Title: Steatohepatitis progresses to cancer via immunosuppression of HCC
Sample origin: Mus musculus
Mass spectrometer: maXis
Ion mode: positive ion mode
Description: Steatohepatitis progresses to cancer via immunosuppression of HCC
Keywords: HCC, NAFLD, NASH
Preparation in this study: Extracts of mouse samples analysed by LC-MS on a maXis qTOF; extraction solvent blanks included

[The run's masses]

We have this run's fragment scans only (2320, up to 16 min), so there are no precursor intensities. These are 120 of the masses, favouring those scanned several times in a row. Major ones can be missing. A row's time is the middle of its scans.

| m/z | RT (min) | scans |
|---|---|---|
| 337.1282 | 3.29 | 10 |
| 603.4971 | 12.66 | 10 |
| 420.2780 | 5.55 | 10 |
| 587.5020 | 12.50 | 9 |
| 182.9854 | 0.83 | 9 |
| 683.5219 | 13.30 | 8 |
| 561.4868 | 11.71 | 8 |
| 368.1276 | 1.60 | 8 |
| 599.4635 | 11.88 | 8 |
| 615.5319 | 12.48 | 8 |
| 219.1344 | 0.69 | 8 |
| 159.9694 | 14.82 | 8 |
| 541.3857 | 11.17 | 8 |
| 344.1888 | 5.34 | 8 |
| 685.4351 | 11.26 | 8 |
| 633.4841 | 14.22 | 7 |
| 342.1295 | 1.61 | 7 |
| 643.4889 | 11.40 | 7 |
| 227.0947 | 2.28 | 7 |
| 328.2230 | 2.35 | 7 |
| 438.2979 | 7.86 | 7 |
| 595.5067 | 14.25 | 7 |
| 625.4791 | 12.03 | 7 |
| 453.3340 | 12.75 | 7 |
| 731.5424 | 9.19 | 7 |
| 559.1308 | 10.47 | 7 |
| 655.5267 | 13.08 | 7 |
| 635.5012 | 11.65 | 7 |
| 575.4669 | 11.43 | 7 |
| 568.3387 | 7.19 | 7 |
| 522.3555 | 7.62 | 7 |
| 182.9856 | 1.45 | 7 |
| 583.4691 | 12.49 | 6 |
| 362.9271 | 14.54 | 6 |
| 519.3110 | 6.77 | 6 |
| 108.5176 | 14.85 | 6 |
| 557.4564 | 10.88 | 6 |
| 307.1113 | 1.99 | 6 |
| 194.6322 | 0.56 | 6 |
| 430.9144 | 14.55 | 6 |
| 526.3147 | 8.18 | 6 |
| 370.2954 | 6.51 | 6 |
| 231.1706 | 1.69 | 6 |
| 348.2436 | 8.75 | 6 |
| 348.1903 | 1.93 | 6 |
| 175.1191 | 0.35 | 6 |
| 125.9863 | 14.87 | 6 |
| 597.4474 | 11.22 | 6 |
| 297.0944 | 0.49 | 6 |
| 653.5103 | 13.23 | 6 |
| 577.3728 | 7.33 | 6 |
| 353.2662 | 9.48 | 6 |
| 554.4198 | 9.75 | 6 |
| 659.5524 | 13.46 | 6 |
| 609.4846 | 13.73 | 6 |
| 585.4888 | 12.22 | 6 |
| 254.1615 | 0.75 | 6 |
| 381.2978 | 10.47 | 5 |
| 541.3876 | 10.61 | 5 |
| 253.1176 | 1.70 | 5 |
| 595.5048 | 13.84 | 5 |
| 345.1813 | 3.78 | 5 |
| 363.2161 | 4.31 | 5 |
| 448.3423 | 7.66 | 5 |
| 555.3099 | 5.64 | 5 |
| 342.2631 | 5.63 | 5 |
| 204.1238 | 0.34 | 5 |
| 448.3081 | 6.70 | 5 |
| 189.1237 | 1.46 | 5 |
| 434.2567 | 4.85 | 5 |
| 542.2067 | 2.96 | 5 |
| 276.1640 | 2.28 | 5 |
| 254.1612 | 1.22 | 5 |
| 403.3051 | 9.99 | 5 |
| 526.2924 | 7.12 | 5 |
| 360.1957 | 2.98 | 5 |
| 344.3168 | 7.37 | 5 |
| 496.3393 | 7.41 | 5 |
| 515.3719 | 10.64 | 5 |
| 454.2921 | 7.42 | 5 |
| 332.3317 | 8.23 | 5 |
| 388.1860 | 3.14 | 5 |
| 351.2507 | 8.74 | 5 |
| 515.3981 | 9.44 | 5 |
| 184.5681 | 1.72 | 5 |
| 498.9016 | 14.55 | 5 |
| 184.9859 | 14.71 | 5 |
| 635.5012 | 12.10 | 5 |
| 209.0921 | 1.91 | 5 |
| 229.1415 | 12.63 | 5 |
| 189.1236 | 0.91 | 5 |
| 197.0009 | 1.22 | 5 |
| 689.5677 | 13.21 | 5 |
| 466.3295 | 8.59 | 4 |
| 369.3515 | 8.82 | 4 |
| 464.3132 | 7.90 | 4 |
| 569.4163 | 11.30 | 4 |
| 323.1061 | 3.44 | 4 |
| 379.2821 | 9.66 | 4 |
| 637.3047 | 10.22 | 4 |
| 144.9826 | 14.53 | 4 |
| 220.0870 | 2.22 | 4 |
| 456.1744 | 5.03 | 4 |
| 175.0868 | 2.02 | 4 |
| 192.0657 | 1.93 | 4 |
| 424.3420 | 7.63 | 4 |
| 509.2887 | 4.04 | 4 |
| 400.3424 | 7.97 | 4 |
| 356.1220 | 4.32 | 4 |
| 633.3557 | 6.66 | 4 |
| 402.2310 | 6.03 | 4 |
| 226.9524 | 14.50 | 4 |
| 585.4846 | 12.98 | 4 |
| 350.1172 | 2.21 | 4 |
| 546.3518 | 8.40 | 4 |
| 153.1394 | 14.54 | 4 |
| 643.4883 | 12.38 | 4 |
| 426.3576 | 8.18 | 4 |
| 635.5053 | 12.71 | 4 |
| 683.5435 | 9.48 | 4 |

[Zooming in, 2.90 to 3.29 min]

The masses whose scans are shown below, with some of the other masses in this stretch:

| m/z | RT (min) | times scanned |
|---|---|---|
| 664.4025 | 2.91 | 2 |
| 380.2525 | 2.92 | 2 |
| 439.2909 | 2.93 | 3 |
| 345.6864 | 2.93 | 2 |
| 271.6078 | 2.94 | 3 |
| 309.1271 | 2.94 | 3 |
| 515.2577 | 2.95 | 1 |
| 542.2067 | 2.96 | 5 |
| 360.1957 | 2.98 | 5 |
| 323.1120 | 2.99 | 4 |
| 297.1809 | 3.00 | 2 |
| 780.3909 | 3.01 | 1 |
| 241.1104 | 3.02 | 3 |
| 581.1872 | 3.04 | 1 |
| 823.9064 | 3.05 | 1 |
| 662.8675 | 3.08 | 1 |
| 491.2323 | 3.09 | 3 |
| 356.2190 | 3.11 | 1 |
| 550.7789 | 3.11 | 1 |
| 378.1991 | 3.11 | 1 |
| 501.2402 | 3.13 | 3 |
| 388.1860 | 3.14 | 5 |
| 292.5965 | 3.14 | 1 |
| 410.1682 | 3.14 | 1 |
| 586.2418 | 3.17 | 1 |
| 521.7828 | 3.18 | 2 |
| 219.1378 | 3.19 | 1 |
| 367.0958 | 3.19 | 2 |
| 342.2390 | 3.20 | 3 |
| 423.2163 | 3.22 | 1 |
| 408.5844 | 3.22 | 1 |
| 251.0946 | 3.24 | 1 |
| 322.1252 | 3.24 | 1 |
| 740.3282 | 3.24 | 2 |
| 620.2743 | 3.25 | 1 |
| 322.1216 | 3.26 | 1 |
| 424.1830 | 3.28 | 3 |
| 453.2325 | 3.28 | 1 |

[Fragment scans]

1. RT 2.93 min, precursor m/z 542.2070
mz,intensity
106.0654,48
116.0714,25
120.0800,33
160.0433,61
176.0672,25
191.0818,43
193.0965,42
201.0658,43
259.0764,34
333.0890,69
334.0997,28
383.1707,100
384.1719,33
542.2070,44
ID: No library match. No confident formula. Small ions: 116.0714 C5H10NO2+, 106.0654 C7H8N+.

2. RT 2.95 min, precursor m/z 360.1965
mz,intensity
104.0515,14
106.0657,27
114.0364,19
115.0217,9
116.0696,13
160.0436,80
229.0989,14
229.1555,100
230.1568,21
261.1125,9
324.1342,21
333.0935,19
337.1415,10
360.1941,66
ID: Best ion formula, uncertain: C16H30N3O4S+. A better scan would help confirm this.
Structure candidates for C16H29N3O4S [M+H]+, most likely first: Met-Pro-Ile, CCC(C)C(NC(=O)C1CCCN1C(=O)C(N)CCSC)C(=O)O: 0.20; Met-Pro-Leu, CSCCC(N)C(=O)N1CCCC1C(=O)NC(CC(C)C)C(=O)O: 0.04; other: 0.76
Fragment ions: 104.0515 = C4H10NS+; 106.0657 = C7H8N+; 114.0364 = C5H8NS+; 115.0217 = C5H7OS+; 116.0696 = C5H10NO2+; 160.0436 = C6H10NO2S+; 229.0989 = C10H17N2O2S+; 229.1555 = C11H21N2O3+; 261.1125 = C12H21O4S+ loss of C4H9N3; 360.1941 = C16H30N3O4S+ (precursor)

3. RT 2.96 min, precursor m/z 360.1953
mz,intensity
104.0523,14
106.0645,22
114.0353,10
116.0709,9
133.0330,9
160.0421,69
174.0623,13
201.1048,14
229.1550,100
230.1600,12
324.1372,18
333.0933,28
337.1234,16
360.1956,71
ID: Best ion formula, uncertain: C16H30N3O4S+. A better scan would help confirm this.
Structure candidates for C16H29N3O4S [M+H]+, most likely first: Met-Pro-Ile, CCC(C)C(NC(=O)C1CCCN1C(=O)C(N)CCSC)C(=O)O: 0.24; Met-Pro-Leu, CSCCC(N)C(=O)N1CCCC1C(=O)NC(CC(C)C)C(=O)O: 0.04; other: 0.72
Fragment ions: 104.0523 = C4H10NS+; 106.0645 = C7H8N+; 116.0709 = C5H10NO2+; 133.0330 = C5H9O2S+; 160.0421 = C6H10NO2S+; 201.1048 = C9H17N2OS+; 229.1550 = C11H21N2O3+; 360.1956 = C16H30N3O4S+ (precursor)

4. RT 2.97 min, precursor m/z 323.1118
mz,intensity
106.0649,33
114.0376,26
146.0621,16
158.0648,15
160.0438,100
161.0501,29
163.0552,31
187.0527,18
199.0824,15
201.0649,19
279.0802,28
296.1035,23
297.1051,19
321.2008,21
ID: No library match. No confident formula.

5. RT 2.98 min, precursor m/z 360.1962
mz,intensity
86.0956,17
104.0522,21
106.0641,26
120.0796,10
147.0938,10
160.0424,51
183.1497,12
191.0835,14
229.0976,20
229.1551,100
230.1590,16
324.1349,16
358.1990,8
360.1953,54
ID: Likely formula C16H29N3O4S ([M+H]+, ion C16H30N3O4S+).
Structure candidates for C16H29N3O4S [M+H]+, most likely first: Met-Pro-Ile, CCC(C)C(NC(=O)C1CCCN1C(=O)C(N)CCSC)C(=O)O: 0.44; Met-Pro-Leu, CSCCC(N)C(=O)N1CCCC1C(=O)NC(CC(C)C)C(=O)O: 0.05; CSCCC(N)C(=O)N1CCC(C(=O)NC(C(=O)O)C(C)C)CC1: 0.05; other: 0.46
Fragment ions: 86.0956 = C5H12N+; 104.0522 = C4H10NS+; 106.0641 = C7H8N+; 120.0796 = C8H10N+; 147.0938 = C6H15N2S+; 160.0424 = C6H10NO2S+; 183.1497 = C10H19N2O+; 229.1551 = C11H21N2O3+; 360.1953 = C16H30N3O4S+ (precursor)

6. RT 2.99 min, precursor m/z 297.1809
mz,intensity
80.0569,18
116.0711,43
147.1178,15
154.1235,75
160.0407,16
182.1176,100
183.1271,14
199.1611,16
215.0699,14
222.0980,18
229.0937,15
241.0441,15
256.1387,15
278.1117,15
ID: Best ion formula, uncertain: C15H25N2O4+. A better scan would help confirm this.

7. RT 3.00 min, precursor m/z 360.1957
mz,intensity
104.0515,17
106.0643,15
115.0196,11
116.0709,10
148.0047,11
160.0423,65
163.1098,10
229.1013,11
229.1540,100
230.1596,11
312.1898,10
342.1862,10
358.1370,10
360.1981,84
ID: Best ion formula, uncertain: C16H30N3O4S+.
Structure candidates for C16H29N3O4S [M+H]+, most likely first: CSCCC(N)C(=O)N1CCC(C(=O)NC(C(=O)O)C(C)C)CC1: 0.15; CSCCC(N)C(=O)NCC1CCC(C(=O)NC(C)C(=O)O)CC1: 0.12; Met-Pro-Ile, CCC(C)C(NC(=O)C1CCCN1C(=O)C(N)CCSC)C(=O)O: 0.11; Met-Pro-Leu, CSCCC(N)C(=O)N1CCCC1C(=O)NC(CC(C)C)C(=O)O: 0.06; other: 0.56
Fragment ions: 104.0515 = C4H10NS+; 106.0643 = C7H8N+; 116.0709 = C5H10NO2+; 148.0047 = C4H6NO3S+; 160.0423 = C6H10NO2S+; 229.1013 = C10H17N2O2S+; 229.1540 = C11H21N2O3+; 312.1898 = C15H26N3O4+ loss of CH4S; 342.1862 = C16H28N3O3S+ loss of H2O; 360.1981 = C16H30N3O4S+ (precursor)

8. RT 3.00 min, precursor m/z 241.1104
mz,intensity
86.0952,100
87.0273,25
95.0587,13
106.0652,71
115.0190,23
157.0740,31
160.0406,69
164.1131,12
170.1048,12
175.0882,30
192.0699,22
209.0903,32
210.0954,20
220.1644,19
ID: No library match. Candidate ion formulas, none certain: C12H18ClN2O+ 0.13. Small ions: 106.0652 C7H8N+, 86.0952 C5H12N+.

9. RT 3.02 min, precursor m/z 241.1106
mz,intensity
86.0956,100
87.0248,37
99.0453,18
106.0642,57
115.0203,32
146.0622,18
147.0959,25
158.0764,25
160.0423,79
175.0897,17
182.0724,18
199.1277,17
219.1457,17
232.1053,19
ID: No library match. No confident formula. Small ions: 99.0453 C5H7O2+, 86.0956 C5H12N+.

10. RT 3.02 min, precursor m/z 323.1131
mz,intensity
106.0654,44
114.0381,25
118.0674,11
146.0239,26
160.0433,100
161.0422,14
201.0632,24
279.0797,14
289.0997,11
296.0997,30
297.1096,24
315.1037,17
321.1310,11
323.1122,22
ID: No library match. No confident formula. Neutral losses: HCN to 296.0997. Small ions: 106.0654 C7H8N+.

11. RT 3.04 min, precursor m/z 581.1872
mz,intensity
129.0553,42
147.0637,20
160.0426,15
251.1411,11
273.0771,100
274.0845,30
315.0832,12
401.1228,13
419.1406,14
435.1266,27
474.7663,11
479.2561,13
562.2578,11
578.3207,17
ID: Composition C27H33O14+; not identified further. Likely class: Flavonoids.
Fragment ions: 129.0553 = C6H9O3+; 147.0637 = C6H11O4+; 251.1411 = C18H19O+; 273.0771 = C15H13O5+; 401.1228 = C21H21O8+; 435.1266 = C21H23O10+

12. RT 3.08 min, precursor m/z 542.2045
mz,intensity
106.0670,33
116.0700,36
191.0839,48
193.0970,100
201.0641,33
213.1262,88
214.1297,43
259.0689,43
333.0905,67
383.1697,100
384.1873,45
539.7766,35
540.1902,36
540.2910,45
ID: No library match. No confident formula. Small ions: 116.0700 C5H10NO2+.

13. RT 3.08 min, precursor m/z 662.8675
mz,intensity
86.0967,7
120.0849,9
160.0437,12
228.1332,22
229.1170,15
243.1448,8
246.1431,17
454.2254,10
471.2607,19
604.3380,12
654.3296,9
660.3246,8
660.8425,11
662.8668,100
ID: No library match. No confident formula. Small ions: 86.0967 C5H12N+.

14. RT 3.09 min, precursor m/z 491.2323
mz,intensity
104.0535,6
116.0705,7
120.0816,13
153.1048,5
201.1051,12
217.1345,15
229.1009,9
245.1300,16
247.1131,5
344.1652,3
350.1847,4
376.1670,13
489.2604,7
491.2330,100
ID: Best ion formula, uncertain: C24H35N4O5S+.
Structure candidates for C24H34N4O5S [M+H]+, most likely first: CSCCC(N)C(=O)N1CCCC1C(=O)NC(Cc1ccccc1)C(=O)N1CCCC1C(=O)O (in silico): 0.08; CSCCC(NC(=O)C1CCCN1C(=O)C(N)Cc1ccccc1)C(=O)N1CCCC1C(=O)O (in silico): 0.05; other: 0.87
Fragment ions: 104.0535 = C4H10NS+; 116.0705 = C5H10NO2+; 120.0816 = C8H10N+; 201.1051 = C9H17N2OS+; 350.1847 = C21H24N3O2+; 491.2330 = C24H35N4O5S+ (precursor)

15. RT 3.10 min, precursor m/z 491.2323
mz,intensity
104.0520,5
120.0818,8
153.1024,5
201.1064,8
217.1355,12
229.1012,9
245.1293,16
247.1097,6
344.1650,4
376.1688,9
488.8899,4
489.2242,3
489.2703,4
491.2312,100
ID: Best ion formula, uncertain: C24H35N4O5S+.
Structure candidates for C24H34N4O5S [M+H]+, most likely first: CSCCC(N)C(=O)N1CCCC1C(=O)NC(Cc1ccccc1)C(=O)N1CCCC1C(=O)O (in silico): 0.08; CSCCC(NC(=O)C1CCCN1C(=O)C(N)Cc1ccccc1)C(=O)N1CCCC1C(=O)O (in silico): 0.03; other: 0.89
Fragment ions: 104.0520 = C4H10NS+; 120.0818 = C8H10N+; 153.1024 = C8H13N2O+; 201.1064 = C9H17N2OS+; 491.2312 = C24H35N4O5S+ (precursor)

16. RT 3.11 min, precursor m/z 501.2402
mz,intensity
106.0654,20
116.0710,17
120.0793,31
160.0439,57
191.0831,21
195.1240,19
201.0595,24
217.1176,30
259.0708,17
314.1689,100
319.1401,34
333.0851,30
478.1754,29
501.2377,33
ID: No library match. No confident formula. Small ions: 116.0710 C5H10NO2+, 106.0654 C7H8N+.

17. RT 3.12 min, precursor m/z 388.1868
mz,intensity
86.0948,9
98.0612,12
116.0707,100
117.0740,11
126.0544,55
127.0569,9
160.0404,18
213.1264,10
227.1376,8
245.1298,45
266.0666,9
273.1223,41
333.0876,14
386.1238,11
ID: Best ion formula, uncertain: C20H26N3O5+.
Structure candidates for C20H25N3O5 [M+H]+, most likely first: O=C1CCN(C(=O)NC(Cc2ccccc2)C(=O)N2CCCC2C(=O)O)CC1: 0.20; other: 0.80
Fragment ions: 86.0948 = C5H12N+; 98.0612 = C5H8NO+; 116.0707 = C5H10NO2+; 126.0544 = C6H8NO2+; 160.0404 = C9H6NO2+; 213.1264 = C15H17O+; 227.1376 = C11H19N2O3+; 273.1223 = C15H17N2O3+

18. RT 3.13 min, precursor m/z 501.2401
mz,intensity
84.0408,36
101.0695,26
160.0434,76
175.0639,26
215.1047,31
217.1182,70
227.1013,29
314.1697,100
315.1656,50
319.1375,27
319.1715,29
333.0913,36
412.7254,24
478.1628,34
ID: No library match. No confident formula. Small ions: 101.0695 C4H9N2O+.

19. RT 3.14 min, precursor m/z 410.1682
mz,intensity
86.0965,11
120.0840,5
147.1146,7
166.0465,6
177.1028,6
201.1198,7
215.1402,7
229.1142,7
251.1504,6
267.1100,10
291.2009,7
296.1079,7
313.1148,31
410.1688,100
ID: Likely formula C20H25N3O5 ([M+Na]+, ion C20H25N3NaO5+). Likely class: Carboxylic acids and derivatives. This ion alone may not settle the call.
Fragment ions: 86.0965 = C5H12N+; 177.1028 = C10H13N2O+; 201.1198 = C7H18N2NaO3+; 229.1142 = C8H18N2NaO4+; 251.1504 = C15H20N2Na+; 410.1688 = C20H25N3NaO5+ (precursor)

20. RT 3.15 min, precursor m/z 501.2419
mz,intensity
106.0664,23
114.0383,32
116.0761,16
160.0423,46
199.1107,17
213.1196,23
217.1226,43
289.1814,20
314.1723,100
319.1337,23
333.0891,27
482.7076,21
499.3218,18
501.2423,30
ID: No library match. No confident formula.

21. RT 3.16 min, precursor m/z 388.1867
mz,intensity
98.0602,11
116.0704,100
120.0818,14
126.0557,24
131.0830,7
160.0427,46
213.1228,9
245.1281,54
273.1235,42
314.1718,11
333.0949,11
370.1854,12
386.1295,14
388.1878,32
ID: Appears at about the same time as scan 19, and together they fit one molecule, C20H25N3O5, as [M+Na]+ there and [M+H]+ here. That would make the ion C20H26N3O5+.
Structure candidates for C20H25N3O5 [M+H]+, most likely first: O=CN1CCCC1C(=O)NC(Cc1ccccc1)C(=O)N1CCCC1C(=O)O (in silico): 0.18; other: 0.82
Fragment ions: 98.0602 = C5H8NO+; 116.0704 = C5H10NO2+; 120.0818 = C8H10N+; 126.0557 = C6H8NO2+; 131.0830 = C5H11N2O2+; 213.1228 = C10H17N2O3+; 245.1281 = C14H17N2O2+; 273.1235 = C15H17N2O3+; 388.1878 = C20H26N3O5+ (precursor)

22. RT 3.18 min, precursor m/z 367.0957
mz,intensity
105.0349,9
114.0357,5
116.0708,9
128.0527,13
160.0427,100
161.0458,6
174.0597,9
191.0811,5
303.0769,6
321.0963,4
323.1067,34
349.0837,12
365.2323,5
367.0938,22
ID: Likely formula C16H18N2O6S ([M+H]+, ion C16H19N2O6S+).
Structure candidates for C16H18N2O6S [M+H]+, most likely first: CC1(C)SC(C(NC(=O)C(=O)c2ccccc2)C(=O)O)NC1C(=O)O (in silico): 0.15; CC1(C)SC(C(=O)C(NC(=O)c2ccccc2)C(=O)O)NC1C(=O)O (in silico): 0.06; other: 0.79
Fragment ions: 105.0349 = C7H5O+; 114.0357 = C5H8NS+; 116.0708 = C5H10NO2+; 128.0527 = C6H10NS+; 160.0427 = C6H10NO2S+; 174.0597 = C7H12NO2S+; 191.0811 = C10H11N2O2+; 323.1067 = C15H19N2O4S+ loss of CO2; 349.0837 = C16H17N2O5S+ loss of H2O; 367.0938 = C16H19N2O6S+ (precursor)

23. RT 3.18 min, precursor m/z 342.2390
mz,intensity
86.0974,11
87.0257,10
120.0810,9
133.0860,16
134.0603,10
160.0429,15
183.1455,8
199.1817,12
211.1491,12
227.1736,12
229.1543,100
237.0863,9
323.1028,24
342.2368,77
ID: [M+H]+ of C17H31N3O4; a weak lead is diprotin A, CCC(C)C(N)C(=O)N1CCCC1C(=O)NC(C(=O)O)C(C)CC or something close to it.
Structure candidates for C17H31N3O4 [M+H]+, most likely first: diprotin A, CCC(C)C(N)C(=O)N1CCCC1C(=O)NC(C(=O)O)C(C)CC: 0.31; Leu-Pro-Ile, CCC(C)C(NC(=O)C1CCCN1C(=O)C(N)CC(C)C)C(=O)O: 0.04; other: 0.65
Fragment ions: 86.0974 = C5H12N+; 120.0810 = C8H10N+; 134.0603 = C8H8NO+; 199.1817 = C11H23N2O+; 211.1491 = C16H19+; 227.1736 = C12H23N2O2+; 229.1543 = C11H21N2O3+; 342.2368 = C17H32N3O4+ (precursor)

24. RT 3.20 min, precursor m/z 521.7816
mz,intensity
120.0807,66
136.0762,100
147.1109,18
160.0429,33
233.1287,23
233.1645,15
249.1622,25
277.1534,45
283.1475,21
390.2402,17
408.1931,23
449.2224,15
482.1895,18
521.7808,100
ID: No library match. No confident formula.

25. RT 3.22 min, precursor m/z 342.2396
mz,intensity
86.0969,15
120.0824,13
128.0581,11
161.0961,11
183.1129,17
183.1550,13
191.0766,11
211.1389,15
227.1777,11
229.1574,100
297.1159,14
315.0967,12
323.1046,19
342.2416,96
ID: Likely diprotin A, CCC(C)C(N)C(=O)N1CCCC1C(=O)NC(C(=O)O)C(C)CC or a close isomer (C17H31N3O4, [M+H]+). Likely class: Carboxylic acids and derivatives. A better scan would help confirm this.
Structure candidates for C17H31N3O4 [M+H]+, most likely first: diprotin A, CCC(C)C(N)C(=O)N1CCCC1C(=O)NC(C(=O)O)C(C)CC: 0.29; Leu-Pro-Ile, CCC(C)C(NC(=O)C1CCCN1C(=O)C(N)CC(C)C)C(=O)O: 0.06; Ile-Pro-Leu, CCC(C)C(N)C(=O)N1CCCC1C(=O)NC(CC(C)C)C(=O)O: 0.03; Leu-Pro-Leu, CC(C)CC(N)C(=O)N1CCCC1C(=O)NC(CC(C)C)C(=O)O: 0.03; other: 0.59
Fragment ions: 86.0969 = C5H12N+; 161.0961 = C11H13O+; 183.1129 = C9H15N2O2+; 229.1574 = C16H21O+; 342.2416 = C17H32N3O4+ (precursor)

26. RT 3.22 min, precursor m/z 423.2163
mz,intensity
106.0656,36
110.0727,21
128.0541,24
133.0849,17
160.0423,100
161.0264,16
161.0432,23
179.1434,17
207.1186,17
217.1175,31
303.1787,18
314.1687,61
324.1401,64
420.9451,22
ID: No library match. Candidate ion formulas, none certain: C18H35N2O7S+ 0.08. Small ions: 106.0656 C7H8N+.

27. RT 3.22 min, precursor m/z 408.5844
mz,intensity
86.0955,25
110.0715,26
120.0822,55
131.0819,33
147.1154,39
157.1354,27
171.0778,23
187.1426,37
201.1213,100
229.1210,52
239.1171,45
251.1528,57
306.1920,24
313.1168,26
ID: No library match. No confident formula. Small ions: 86.0955 C5H12N+.

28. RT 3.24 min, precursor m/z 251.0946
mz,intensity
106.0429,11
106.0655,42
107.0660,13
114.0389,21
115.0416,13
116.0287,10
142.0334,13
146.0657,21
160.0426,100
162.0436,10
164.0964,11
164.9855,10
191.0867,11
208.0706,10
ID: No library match. Candidate ion formulas, none certain: C12H16N2O2P+ 0.20. Small ions: 106.0655 C7H8N+.

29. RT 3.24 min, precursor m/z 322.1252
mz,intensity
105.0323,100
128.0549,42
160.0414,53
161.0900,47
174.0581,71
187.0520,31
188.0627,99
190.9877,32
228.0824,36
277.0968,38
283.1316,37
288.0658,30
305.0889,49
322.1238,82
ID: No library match. No confident formula.

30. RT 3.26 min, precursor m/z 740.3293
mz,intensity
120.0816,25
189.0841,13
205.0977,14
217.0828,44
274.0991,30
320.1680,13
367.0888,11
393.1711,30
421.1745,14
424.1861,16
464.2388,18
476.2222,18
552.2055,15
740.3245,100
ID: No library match. No confident formula.

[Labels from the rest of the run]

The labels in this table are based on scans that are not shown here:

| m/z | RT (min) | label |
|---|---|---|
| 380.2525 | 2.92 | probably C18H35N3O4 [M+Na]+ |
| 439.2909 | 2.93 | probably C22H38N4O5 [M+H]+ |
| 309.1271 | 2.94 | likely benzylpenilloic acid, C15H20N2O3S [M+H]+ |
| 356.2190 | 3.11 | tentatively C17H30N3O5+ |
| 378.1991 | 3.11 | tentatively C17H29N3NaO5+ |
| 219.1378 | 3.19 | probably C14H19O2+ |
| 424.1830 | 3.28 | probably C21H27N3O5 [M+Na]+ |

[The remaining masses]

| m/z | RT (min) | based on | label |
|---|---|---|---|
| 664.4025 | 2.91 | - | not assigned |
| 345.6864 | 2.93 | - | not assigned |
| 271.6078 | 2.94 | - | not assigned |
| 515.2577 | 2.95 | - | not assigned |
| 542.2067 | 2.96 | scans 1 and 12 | not assigned |
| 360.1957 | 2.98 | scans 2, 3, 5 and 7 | probably C16H29N3O4S [M+H]+ |
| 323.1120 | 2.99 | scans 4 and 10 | not assigned |
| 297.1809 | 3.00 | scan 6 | tentatively C15H25N2O4+ |
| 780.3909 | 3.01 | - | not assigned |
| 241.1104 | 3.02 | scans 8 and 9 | not assigned |
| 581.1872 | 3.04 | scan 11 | C27H33O14+ |
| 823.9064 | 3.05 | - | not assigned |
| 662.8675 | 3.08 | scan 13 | not assigned |
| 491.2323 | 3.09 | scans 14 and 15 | tentatively C24H35N4O5S+ |
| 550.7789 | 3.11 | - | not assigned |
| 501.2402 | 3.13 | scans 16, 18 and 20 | not assigned |
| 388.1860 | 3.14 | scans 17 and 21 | probably C20H25N3O5 [M+H]+ |
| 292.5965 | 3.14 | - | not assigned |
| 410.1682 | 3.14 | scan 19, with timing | probably [M+Na]+ of the molecule that gives 388.1860 (C20H25N3O5) |
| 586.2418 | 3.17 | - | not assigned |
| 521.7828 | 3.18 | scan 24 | not assigned |
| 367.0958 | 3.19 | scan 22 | probably C16H18N2O6S [M+H]+ |
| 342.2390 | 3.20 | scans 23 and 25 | likely diprotin A or an isomer, C17H31N3O4 [M+H]+ |
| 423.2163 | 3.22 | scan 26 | not assigned |
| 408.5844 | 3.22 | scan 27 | not assigned |
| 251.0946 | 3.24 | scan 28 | not assigned |
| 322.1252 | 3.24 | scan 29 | not assigned |
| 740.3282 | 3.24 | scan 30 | not assigned |
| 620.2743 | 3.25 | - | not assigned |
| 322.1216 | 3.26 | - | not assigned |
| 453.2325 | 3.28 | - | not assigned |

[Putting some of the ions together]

- At 3.14 min, 2 masses probably come from one molecule, C20H25N3O5: 388.1860 [M+H]+ and 410.1682 [M+Na]+.